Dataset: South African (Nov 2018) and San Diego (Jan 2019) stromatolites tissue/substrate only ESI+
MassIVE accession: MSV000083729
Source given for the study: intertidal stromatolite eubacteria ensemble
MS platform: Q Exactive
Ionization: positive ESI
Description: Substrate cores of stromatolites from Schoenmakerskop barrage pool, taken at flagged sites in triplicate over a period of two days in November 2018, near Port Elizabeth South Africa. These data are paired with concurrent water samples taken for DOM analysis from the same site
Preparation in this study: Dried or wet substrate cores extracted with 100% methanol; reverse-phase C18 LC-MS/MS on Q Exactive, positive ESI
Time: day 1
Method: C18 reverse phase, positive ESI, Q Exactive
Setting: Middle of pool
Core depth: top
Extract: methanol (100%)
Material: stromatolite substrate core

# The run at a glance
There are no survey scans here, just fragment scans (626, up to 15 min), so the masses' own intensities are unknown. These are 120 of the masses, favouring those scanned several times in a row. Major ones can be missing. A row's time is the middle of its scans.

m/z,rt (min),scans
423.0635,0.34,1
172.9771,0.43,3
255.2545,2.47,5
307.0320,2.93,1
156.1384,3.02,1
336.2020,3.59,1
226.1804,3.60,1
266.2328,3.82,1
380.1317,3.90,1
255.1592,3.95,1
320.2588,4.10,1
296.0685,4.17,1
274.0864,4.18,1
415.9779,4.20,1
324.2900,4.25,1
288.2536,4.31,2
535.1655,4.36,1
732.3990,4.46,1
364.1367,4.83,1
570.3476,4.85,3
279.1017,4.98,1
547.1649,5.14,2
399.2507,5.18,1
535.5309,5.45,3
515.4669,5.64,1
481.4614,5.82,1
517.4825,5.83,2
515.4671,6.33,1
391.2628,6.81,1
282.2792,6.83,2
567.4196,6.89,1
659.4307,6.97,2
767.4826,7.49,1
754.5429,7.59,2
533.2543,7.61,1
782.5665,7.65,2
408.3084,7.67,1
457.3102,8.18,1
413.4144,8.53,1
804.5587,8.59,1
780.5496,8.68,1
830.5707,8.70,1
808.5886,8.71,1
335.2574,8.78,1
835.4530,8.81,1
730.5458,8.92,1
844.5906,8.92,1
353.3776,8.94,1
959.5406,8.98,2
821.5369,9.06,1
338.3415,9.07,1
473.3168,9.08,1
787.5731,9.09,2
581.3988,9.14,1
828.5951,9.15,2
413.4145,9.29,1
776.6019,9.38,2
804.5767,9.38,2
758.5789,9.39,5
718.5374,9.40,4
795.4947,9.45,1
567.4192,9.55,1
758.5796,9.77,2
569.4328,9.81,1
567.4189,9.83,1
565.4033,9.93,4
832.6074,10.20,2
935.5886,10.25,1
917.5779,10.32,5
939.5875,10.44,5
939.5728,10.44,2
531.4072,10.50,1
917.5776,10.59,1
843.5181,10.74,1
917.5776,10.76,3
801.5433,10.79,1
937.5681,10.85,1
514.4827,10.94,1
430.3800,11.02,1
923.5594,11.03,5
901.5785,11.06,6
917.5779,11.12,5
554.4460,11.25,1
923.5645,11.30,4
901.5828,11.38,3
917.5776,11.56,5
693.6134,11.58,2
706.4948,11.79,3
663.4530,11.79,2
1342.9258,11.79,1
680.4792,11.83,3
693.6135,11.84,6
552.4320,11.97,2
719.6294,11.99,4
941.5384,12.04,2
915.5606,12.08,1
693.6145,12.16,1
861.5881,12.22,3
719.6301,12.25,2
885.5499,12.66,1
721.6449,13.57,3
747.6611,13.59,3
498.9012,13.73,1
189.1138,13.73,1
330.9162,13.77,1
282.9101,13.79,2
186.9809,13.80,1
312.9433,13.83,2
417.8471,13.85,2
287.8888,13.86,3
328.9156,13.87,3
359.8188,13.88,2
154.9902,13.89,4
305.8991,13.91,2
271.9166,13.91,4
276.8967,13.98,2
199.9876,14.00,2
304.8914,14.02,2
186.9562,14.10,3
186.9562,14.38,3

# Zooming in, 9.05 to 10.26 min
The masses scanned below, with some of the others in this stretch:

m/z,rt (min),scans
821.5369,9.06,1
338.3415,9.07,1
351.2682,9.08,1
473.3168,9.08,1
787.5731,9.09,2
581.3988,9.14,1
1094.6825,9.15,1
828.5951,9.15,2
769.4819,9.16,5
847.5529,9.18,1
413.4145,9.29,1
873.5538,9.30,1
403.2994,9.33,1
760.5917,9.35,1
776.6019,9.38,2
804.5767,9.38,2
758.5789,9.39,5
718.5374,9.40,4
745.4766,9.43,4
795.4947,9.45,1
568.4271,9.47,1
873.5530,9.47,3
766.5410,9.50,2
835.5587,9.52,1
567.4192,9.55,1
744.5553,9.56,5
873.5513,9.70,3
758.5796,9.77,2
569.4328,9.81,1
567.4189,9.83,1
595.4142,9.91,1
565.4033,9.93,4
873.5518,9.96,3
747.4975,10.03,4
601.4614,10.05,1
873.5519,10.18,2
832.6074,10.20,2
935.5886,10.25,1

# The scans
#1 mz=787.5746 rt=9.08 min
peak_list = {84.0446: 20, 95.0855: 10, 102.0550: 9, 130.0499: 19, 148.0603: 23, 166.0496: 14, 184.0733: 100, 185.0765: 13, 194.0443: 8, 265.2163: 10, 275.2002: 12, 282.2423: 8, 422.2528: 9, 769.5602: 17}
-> By mass alone: 130.0499 C5H8NO3+, 102.0550 C4H8NO2+, 95.0855 C7H11+, 84.0446 C4H6NO+.

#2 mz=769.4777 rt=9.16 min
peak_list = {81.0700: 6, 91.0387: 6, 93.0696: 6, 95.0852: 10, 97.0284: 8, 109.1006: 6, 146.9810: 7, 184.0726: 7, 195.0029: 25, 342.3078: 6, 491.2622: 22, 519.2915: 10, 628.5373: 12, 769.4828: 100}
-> By mass alone: 109.1006 C8H13+, 97.0284 C5H5O2+, 95.0852 C7H11+, 93.0696 C7H9+, 91.0387 C3H7O3+, 81.0700 C6H9+.

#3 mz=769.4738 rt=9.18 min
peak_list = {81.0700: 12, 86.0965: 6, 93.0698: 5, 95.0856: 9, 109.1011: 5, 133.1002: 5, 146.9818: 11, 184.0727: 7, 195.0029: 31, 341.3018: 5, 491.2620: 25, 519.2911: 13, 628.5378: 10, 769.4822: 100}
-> By mass alone: 109.1011 C8H13+, 95.0856 C7H11+, 93.0698 C7H9+, 86.0965 C5H12N+, 81.0700 C6H9+.

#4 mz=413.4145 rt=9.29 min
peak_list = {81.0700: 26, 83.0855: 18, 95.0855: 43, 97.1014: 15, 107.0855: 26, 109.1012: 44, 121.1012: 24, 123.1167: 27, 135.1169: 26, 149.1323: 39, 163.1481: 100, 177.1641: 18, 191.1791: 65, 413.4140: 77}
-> The ion is C30H53+. (p = 0.94).
Peaks: 81.0700: C6H9+; 83.0855: C6H11+; 95.0855: C7H11+; 97.1014: C7H13+; 107.0855: C8H11+; 109.1012: C8H13+; 121.1012: C9H13+; 123.1167: C9H15+; 135.1169: C10H15+; 149.1323: C11H17+; 163.1481: C12H19+; 177.1641: C13H21+; 191.1791: C14H23+; 413.4140: C30H53+ precursor

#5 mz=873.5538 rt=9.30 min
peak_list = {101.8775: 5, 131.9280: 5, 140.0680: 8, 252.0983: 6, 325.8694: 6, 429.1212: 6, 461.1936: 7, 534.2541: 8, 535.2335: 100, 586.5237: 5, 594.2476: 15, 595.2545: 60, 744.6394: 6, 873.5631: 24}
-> C54H73N4O6+; most likely C54H72N4O6 as [M+H]+. No structure assigned. (p = 0.80).
Peaks: 252.0983: C11H14N3O4+; 429.1212: C28H17N2O3+; 535.2335: C32H31N4O4+; 594.2476: C34H34N4O6+•; 595.2545: C34H35N4O6+

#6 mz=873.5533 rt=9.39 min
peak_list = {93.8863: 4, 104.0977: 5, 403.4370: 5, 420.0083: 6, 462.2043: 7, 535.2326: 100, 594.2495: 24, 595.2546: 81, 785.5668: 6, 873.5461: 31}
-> C54H73N4O6+; most likely C54H72N4O6 as [M+H]+. No structure assigned. (p = 0.82).
Peaks: 535.2326: C32H31N4O4+; 594.2495: C34H34N4O6+•; 595.2546: C34H35N4O6+; 873.5461: C54H73N4O6+ precursor

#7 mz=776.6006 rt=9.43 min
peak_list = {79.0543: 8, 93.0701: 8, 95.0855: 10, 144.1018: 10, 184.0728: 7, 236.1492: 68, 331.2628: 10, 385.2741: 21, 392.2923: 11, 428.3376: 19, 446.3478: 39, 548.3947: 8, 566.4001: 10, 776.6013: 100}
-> By mass alone: 144.1018 C7H14NO2+, 95.0855 C7H11+, 93.0701 C7H9+, 79.0543 C6H7+.

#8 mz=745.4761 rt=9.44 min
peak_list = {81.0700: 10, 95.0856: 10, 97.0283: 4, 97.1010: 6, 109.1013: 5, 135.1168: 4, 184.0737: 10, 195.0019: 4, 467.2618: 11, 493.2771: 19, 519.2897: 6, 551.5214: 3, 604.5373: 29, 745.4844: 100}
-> By mass alone: 135.1168 C10H15+, 109.1013 C8H13+, 97.1010 C7H13+, 97.0283 C5H5O2+, 95.0856 C7H11+, 81.0700 C6H9+.

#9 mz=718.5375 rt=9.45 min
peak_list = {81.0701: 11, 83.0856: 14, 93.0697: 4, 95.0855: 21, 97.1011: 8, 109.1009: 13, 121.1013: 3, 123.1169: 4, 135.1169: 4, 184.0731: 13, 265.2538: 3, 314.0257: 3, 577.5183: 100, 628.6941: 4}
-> The ion is C39H77NO8P+. (p = 1.00).
Peaks: 81.0701: C6H9+; 83.0856: C6H11+; 93.0697: C7H9+; 95.0855: C7H11+; 97.1011: C7H13+; 109.1009: C8H13+; 135.1169: C10H15+; 184.0731: C5H15NO4P+; 577.5183: C37H69O4+

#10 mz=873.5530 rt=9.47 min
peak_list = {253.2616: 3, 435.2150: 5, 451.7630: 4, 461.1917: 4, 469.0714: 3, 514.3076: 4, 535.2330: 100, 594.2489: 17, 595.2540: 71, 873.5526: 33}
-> C54H73N4O6+; most likely C54H72N4O6 as [M+H]+. No structure assigned. (p = 0.83).
Peaks: 535.2330: C32H31N4O4+; 594.2489: C34H34N4O6+•; 595.2540: C34H35N4O6+; 873.5526: C54H73N4O6+ precursor

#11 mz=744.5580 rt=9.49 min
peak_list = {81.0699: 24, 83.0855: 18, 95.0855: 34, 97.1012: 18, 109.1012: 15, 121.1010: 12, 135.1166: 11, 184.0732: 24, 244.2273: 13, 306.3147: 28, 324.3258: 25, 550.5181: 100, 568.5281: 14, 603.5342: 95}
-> The ion is C41H78NO10+. (p = 0.97). Likely class: Sphingolipids.
Peaks: 81.0699: C6H9+; 83.0855: C6H11+; 95.0855: C7H11+; 97.1012: C7H13+; 109.1012: C8H13+; 121.1010: C9H13+; 135.1166: C10H15+; 244.2273: C14H30NO2+; 306.3147: C21H40N+; 324.3258: C21H42NO+; 550.5181: C35H68NO3+; 568.5281: C35H70NO4+; 603.5342: C39H71O4+

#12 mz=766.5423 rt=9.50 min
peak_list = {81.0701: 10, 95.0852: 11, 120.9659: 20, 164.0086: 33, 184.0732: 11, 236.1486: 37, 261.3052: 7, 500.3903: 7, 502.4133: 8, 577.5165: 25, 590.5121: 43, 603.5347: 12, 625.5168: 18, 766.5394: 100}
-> Level 4: C43H77NO8P+.
Peaks: 81.0701: C6H9+; 95.0852: C7H11+; 184.0732: C5H15NO4P+; 236.1486: C10H22NO5+; 577.5165: C37H69O4+; 590.5121: C37H68NO4+; 603.5347: C39H71O4+; 766.5394: C43H77NO8P+ precursor

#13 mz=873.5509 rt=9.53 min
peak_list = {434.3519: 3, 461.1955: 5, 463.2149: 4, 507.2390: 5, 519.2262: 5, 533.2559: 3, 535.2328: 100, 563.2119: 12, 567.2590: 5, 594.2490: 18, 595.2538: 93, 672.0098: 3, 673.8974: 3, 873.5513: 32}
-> C54H73N4O6+; most likely C54H72N4O6 as [M+H]+. No structure assigned. (p = 0.82). Likely class: Tetrapyrroles and derivatives.
Peaks: 507.2390: C31H31N4O3+; 519.2262: C33H31N2O4+; 535.2328: C32H31N4O4+; 567.2590: C33H35N4O5+; 594.2490: C34H34N4O6+•; 595.2538: C34H35N4O6+; 873.5513: C54H73N4O6+ precursor

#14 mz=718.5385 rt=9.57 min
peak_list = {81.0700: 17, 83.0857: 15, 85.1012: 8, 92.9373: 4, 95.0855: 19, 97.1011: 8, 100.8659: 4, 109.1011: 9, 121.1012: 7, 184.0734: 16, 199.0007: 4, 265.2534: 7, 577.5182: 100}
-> The ion is C39H77NO8P+. (p = 1.00).
Peaks: 81.0700: C6H9+; 83.0857: C6H11+; 85.1012: C6H13+; 95.0855: C7H11+; 97.1011: C7H13+; 109.1011: C8H13+; 121.1012: C9H13+; 184.0734: C5H15NO4P+; 199.0007: C4H8O7P+; 265.2534: C18H33O+; 577.5182: C37H69O4+

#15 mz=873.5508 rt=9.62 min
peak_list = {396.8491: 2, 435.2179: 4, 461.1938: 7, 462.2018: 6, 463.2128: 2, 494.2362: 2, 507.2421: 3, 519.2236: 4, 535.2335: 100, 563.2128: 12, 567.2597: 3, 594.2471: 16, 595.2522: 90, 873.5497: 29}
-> C54H73N4O6+; most likely C54H72N4O6 as [M+H]+. No structure assigned. (p = 0.83).
Peaks: 462.2018: C26H28N3O5+; 519.2236: C28H31N4O6+; 535.2335: C32H31N4O4+; 594.2471: C34H34N4O6+•; 595.2522: C34H35N4O6+; 873.5497: C54H73N4O6+ precursor

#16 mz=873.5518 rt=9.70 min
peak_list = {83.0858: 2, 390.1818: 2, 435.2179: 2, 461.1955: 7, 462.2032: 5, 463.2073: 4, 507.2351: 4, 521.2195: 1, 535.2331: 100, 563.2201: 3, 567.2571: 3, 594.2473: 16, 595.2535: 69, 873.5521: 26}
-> C54H73N4O6+; most likely C54H72N4O6 as [M+H]+. No structure assigned. (p = 0.83).
Peaks: 463.2073: C35H27O+; 535.2331: C32H31N4O4+; 594.2473: C34H34N4O6+•; 595.2535: C34H35N4O6+; 873.5521: C54H73N4O6+ precursor

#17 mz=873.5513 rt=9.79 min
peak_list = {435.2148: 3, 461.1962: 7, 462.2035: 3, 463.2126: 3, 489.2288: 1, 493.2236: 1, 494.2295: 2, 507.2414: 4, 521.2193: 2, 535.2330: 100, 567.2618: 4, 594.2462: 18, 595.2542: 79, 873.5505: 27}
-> C54H73N4O6+; most likely C54H72N4O6 as [M+H]+. No structure assigned. (p = 0.83). Likely class: Tetrapyrroles and derivatives.
Peaks: 535.2330: C32H31N4O4+; 594.2462: C34H34N4O6+•; 595.2542: C34H35N4O6+; 873.5505: C54H73N4O6+ precursor

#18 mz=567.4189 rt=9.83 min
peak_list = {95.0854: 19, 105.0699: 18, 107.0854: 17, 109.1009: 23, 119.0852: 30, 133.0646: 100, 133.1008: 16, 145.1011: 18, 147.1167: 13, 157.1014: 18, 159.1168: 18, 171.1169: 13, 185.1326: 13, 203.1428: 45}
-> C40H55O2+; most likely C40H54O2 as [M+H]+. No structure assigned. (p = 0.93).
Candidates for C40H54O2 [M+H]+, with the chance of each: 3'-Hydroxyechinenone, CC(C=CC=C(C)C=CC1=C(C)CC(O)CC1(C)C)=CC=CC=C(C)C=CC=C(C)C=CC1=C(C)C(=O)CCC1(C)C, p=17%; 4'-hydroxyechinenone, CC(C=CC=C(C)C=CC1=C(C)C(=O)CCC1(C)C)=CC=CC=C(C)C=CC=C(C)C=CC1=C(C)C(O)CCC1(C)C, p=10%; CC(C=CC=C(C)C=CC1=C(C)C(=O)CCC1(C)C)=CC=CC=C(C)C=CC=C(C)C=CC1=C(C)CCC(O)C1(C)C, p=4%; something else, p=69%
Peaks: 95.0854: C7H11+; 105.0699: C8H9+; 107.0854: C8H11+; 109.1009: C8H13+; 119.0852: C9H11+; 133.0646: C9H9O+; 133.1008: C10H13+; 145.1011: C11H13+; 147.1167: C11H15+; 157.1014: C12H13+; 159.1168: C12H15+; 171.1169: C13H15+; 185.1326: C14H17+; 203.1428: C14H19O+

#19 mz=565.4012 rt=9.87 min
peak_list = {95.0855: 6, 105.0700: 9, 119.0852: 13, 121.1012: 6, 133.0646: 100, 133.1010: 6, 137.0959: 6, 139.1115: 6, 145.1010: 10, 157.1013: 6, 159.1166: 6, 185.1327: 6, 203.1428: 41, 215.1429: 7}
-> Neutral formula C40H52O2 ([M+H]+); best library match Canthaxanthin (Euglenanone), SMILES CC(C=CC=C(C)C=CC1=C(C)C(=O)CCC1(C)C)=CC=CC=C(C)C=CC=C(C)C=CC1=C(C)C(=O)CCC1(C)C. No standard was run, so an isomer is possible.
Peaks: 95.0855: C7H11+; 105.0700: C8H9+; 119.0852: C9H11+; 121.1012: C9H13+; 133.0646: C9H9O+; 133.1010: C10H13+; 137.0959: C9H13O+; 139.1115: C9H15O+; 145.1010: C11H13+; 157.1013: C12H13+; 159.1166: C12H15+; 185.1327: C14H17+; 203.1428: C14H19O+; 215.1429: C15H19O+

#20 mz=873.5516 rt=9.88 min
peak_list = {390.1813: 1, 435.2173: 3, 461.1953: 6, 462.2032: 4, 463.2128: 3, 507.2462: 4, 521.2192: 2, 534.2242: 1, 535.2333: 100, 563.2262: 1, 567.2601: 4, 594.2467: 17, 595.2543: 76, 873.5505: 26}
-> C54H73N4O6+; most likely C54H72N4O6 as [M+H]+. No structure assigned. (p = 0.83).
Peaks: 462.2032: C26H28N3O5+; 535.2333: C32H31N4O4+; 567.2601: C33H35N4O5+; 594.2467: C34H34N4O6+•; 595.2543: C34H35N4O6+; 873.5505: C54H73N4O6+ precursor

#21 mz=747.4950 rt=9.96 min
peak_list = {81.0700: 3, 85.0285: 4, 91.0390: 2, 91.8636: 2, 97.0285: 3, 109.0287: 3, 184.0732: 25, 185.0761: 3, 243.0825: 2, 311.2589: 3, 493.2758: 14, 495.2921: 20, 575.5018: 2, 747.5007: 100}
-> By mass alone: 109.0287 C6H5O2+, 97.0285 C5H5O2+, 91.0390 C3H7O3+, 85.0285 C4H5O2+, 81.0700 C6H9+.

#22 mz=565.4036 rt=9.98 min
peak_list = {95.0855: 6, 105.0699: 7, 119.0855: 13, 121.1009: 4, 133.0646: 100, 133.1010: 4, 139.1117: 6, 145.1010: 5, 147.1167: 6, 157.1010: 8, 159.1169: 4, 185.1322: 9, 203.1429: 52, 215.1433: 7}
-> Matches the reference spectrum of Canthaxanthin (Euglenanone). Formula C40H52O2, ion [M+H]+, structure CC(C=CC=C(C)C=CC1=C(C)C(=O)CCC1(C)C)=CC=CC=C(C)C=CC=C(C)C=CC1=C(C)C(=O)CCC1(C)C. Isomers are not excluded.
Peaks: 95.0855: C7H11+; 105.0699: C8H9+; 119.0855: C9H11+; 121.1009: C9H13+; 133.0646: C9H9O+; 133.1010: C10H13+; 139.1117: C9H15O+; 145.1010: C11H13+; 147.1167: C11H15+; 157.1010: C12H13+; 159.1169: C12H15+; 185.1322: C14H17+; 203.1429: C14H19O+; 215.1433: C15H19O+

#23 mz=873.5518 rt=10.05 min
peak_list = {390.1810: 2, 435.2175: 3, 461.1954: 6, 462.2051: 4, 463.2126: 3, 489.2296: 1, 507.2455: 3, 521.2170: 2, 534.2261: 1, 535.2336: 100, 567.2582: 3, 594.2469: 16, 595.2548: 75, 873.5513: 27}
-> C54H73N4O6+; most likely C54H72N4O6 as [M+H]+. No structure assigned. (p = 0.83). Likely class: Tetrapyrroles and derivatives.
Peaks: 462.2051: C31H28NO3+; 535.2336: C32H31N4O4+; 594.2469: C34H34N4O6+•; 595.2548: C34H35N4O6+; 873.5513: C54H73N4O6+ precursor

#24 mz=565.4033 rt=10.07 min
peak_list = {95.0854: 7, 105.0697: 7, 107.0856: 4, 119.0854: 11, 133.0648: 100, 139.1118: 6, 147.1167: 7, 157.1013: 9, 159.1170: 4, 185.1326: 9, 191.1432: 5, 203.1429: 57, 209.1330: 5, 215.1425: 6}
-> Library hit: Canthaxanthin (Euglenanone); C40H52O2; [M+H]+; CC1(C)CCC(=O)C(C)=C1C=CC(C)=CC=CC(C)=CC=CC=C(C)C=CC=C(C)C=CC1=C(C)C(=O)CCC1(C)C. No standard was run, so an isomer is possible.
Peaks: 95.0854: C7H11+; 105.0697: C8H9+; 107.0856: C8H11+; 119.0854: C9H11+; 133.0648: C9H9O+; 139.1118: C9H15O+; 147.1167: C11H15+; 157.1013: C12H13+; 159.1170: C12H15+; 185.1326: C14H17+; 191.1432: C13H19O+; 203.1429: C14H19O+; 209.1330: C16H17+; 215.1425: C15H19O+

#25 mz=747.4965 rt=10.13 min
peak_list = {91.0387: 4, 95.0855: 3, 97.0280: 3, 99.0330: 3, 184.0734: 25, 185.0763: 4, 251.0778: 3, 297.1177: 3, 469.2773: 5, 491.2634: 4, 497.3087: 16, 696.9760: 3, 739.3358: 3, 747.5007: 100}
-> By mass alone: 95.0855 C7H11+, 91.0387 C3H7O3+.

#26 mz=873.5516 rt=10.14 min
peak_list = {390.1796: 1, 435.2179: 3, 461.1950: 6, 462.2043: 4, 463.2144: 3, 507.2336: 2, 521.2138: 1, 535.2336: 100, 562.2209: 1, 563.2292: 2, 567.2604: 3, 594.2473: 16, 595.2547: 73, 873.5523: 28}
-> C54H73N4O6+; most likely C54H72N4O6 as [M+H]+. No structure assigned. (p = 0.83).
Peaks: 535.2336: C32H31N4O4+; 594.2473: C34H34N4O6+•; 595.2547: C34H35N4O6+; 873.5523: C54H73N4O6+ precursor

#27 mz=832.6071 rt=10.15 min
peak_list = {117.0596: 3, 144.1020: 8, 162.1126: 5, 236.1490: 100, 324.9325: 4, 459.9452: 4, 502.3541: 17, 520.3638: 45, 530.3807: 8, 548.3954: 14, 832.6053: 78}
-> Fragments are those of a DGTS or DGTA betaine lipid. Mass fits DGTS 42:10, C52H81NO7, as [M+H]+. Sum composition; the individual chains are not resolved.
Peaks: 144.1020: C7H14NO2+; 162.1126: C7H16NO3+; 236.1490: C10H22NO5+; 502.3541: C30H48NO5+; 520.3638: C30H50NO6+; 548.3954: C32H54NO6+; 832.6053: C52H82NO7+ precursor

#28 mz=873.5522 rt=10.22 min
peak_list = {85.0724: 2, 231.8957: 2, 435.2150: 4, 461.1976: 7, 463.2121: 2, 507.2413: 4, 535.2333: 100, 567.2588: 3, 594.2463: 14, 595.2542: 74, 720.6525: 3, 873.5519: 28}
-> C54H73N4O6+; most likely C54H72N4O6 as [M+H]+. No structure assigned. (p = 0.83).
Peaks: 535.2333: C32H31N4O4+; 594.2463: C34H34N4O6+•; 595.2542: C34H35N4O6+; 873.5519: C54H73N4O6+ precursor

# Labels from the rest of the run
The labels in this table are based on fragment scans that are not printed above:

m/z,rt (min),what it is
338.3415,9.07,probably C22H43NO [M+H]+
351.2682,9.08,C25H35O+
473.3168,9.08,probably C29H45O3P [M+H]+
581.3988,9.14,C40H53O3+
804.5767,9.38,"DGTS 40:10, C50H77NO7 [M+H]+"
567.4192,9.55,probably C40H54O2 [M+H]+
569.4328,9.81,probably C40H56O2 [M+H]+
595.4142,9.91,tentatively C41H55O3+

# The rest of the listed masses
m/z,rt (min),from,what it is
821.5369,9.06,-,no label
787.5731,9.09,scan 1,no label
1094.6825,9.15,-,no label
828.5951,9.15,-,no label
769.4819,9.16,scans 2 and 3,no label
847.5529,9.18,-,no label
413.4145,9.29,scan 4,C30H53+
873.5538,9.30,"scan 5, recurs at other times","probably C54H72N4O6 [M+H]+ (perhaps background, or a peak's tail)"
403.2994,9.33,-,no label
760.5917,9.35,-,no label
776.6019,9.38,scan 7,no label
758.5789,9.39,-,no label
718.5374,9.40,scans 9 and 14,C39H77NO8P+
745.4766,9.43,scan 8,no label
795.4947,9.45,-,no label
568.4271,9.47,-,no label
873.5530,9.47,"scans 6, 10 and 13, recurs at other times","probably C54H72N4O6 [M+H]+ (perhaps background, or a peak's tail)"
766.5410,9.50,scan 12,C43H77NO8P+
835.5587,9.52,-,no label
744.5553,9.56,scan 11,C41H78NO10+
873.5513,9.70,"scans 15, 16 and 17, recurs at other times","probably C54H72N4O6 [M+H]+ (perhaps background, or a peak's tail)"
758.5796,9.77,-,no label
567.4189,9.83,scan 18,probably C40H54O2 [M+H]+
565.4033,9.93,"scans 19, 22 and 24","putatively Canthaxanthin (Euglenanone), C40H52O2 [M+H]+"
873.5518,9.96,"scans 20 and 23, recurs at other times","probably C54H72N4O6 [M+H]+ (perhaps background, or a peak's tail)"
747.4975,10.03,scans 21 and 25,no label
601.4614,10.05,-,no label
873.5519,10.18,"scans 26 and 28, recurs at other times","probably C54H72N4O6 [M+H]+ (perhaps background, or a peak's tail)"
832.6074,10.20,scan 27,"DGTS 42:10, C52H81NO7 [M+H]+"
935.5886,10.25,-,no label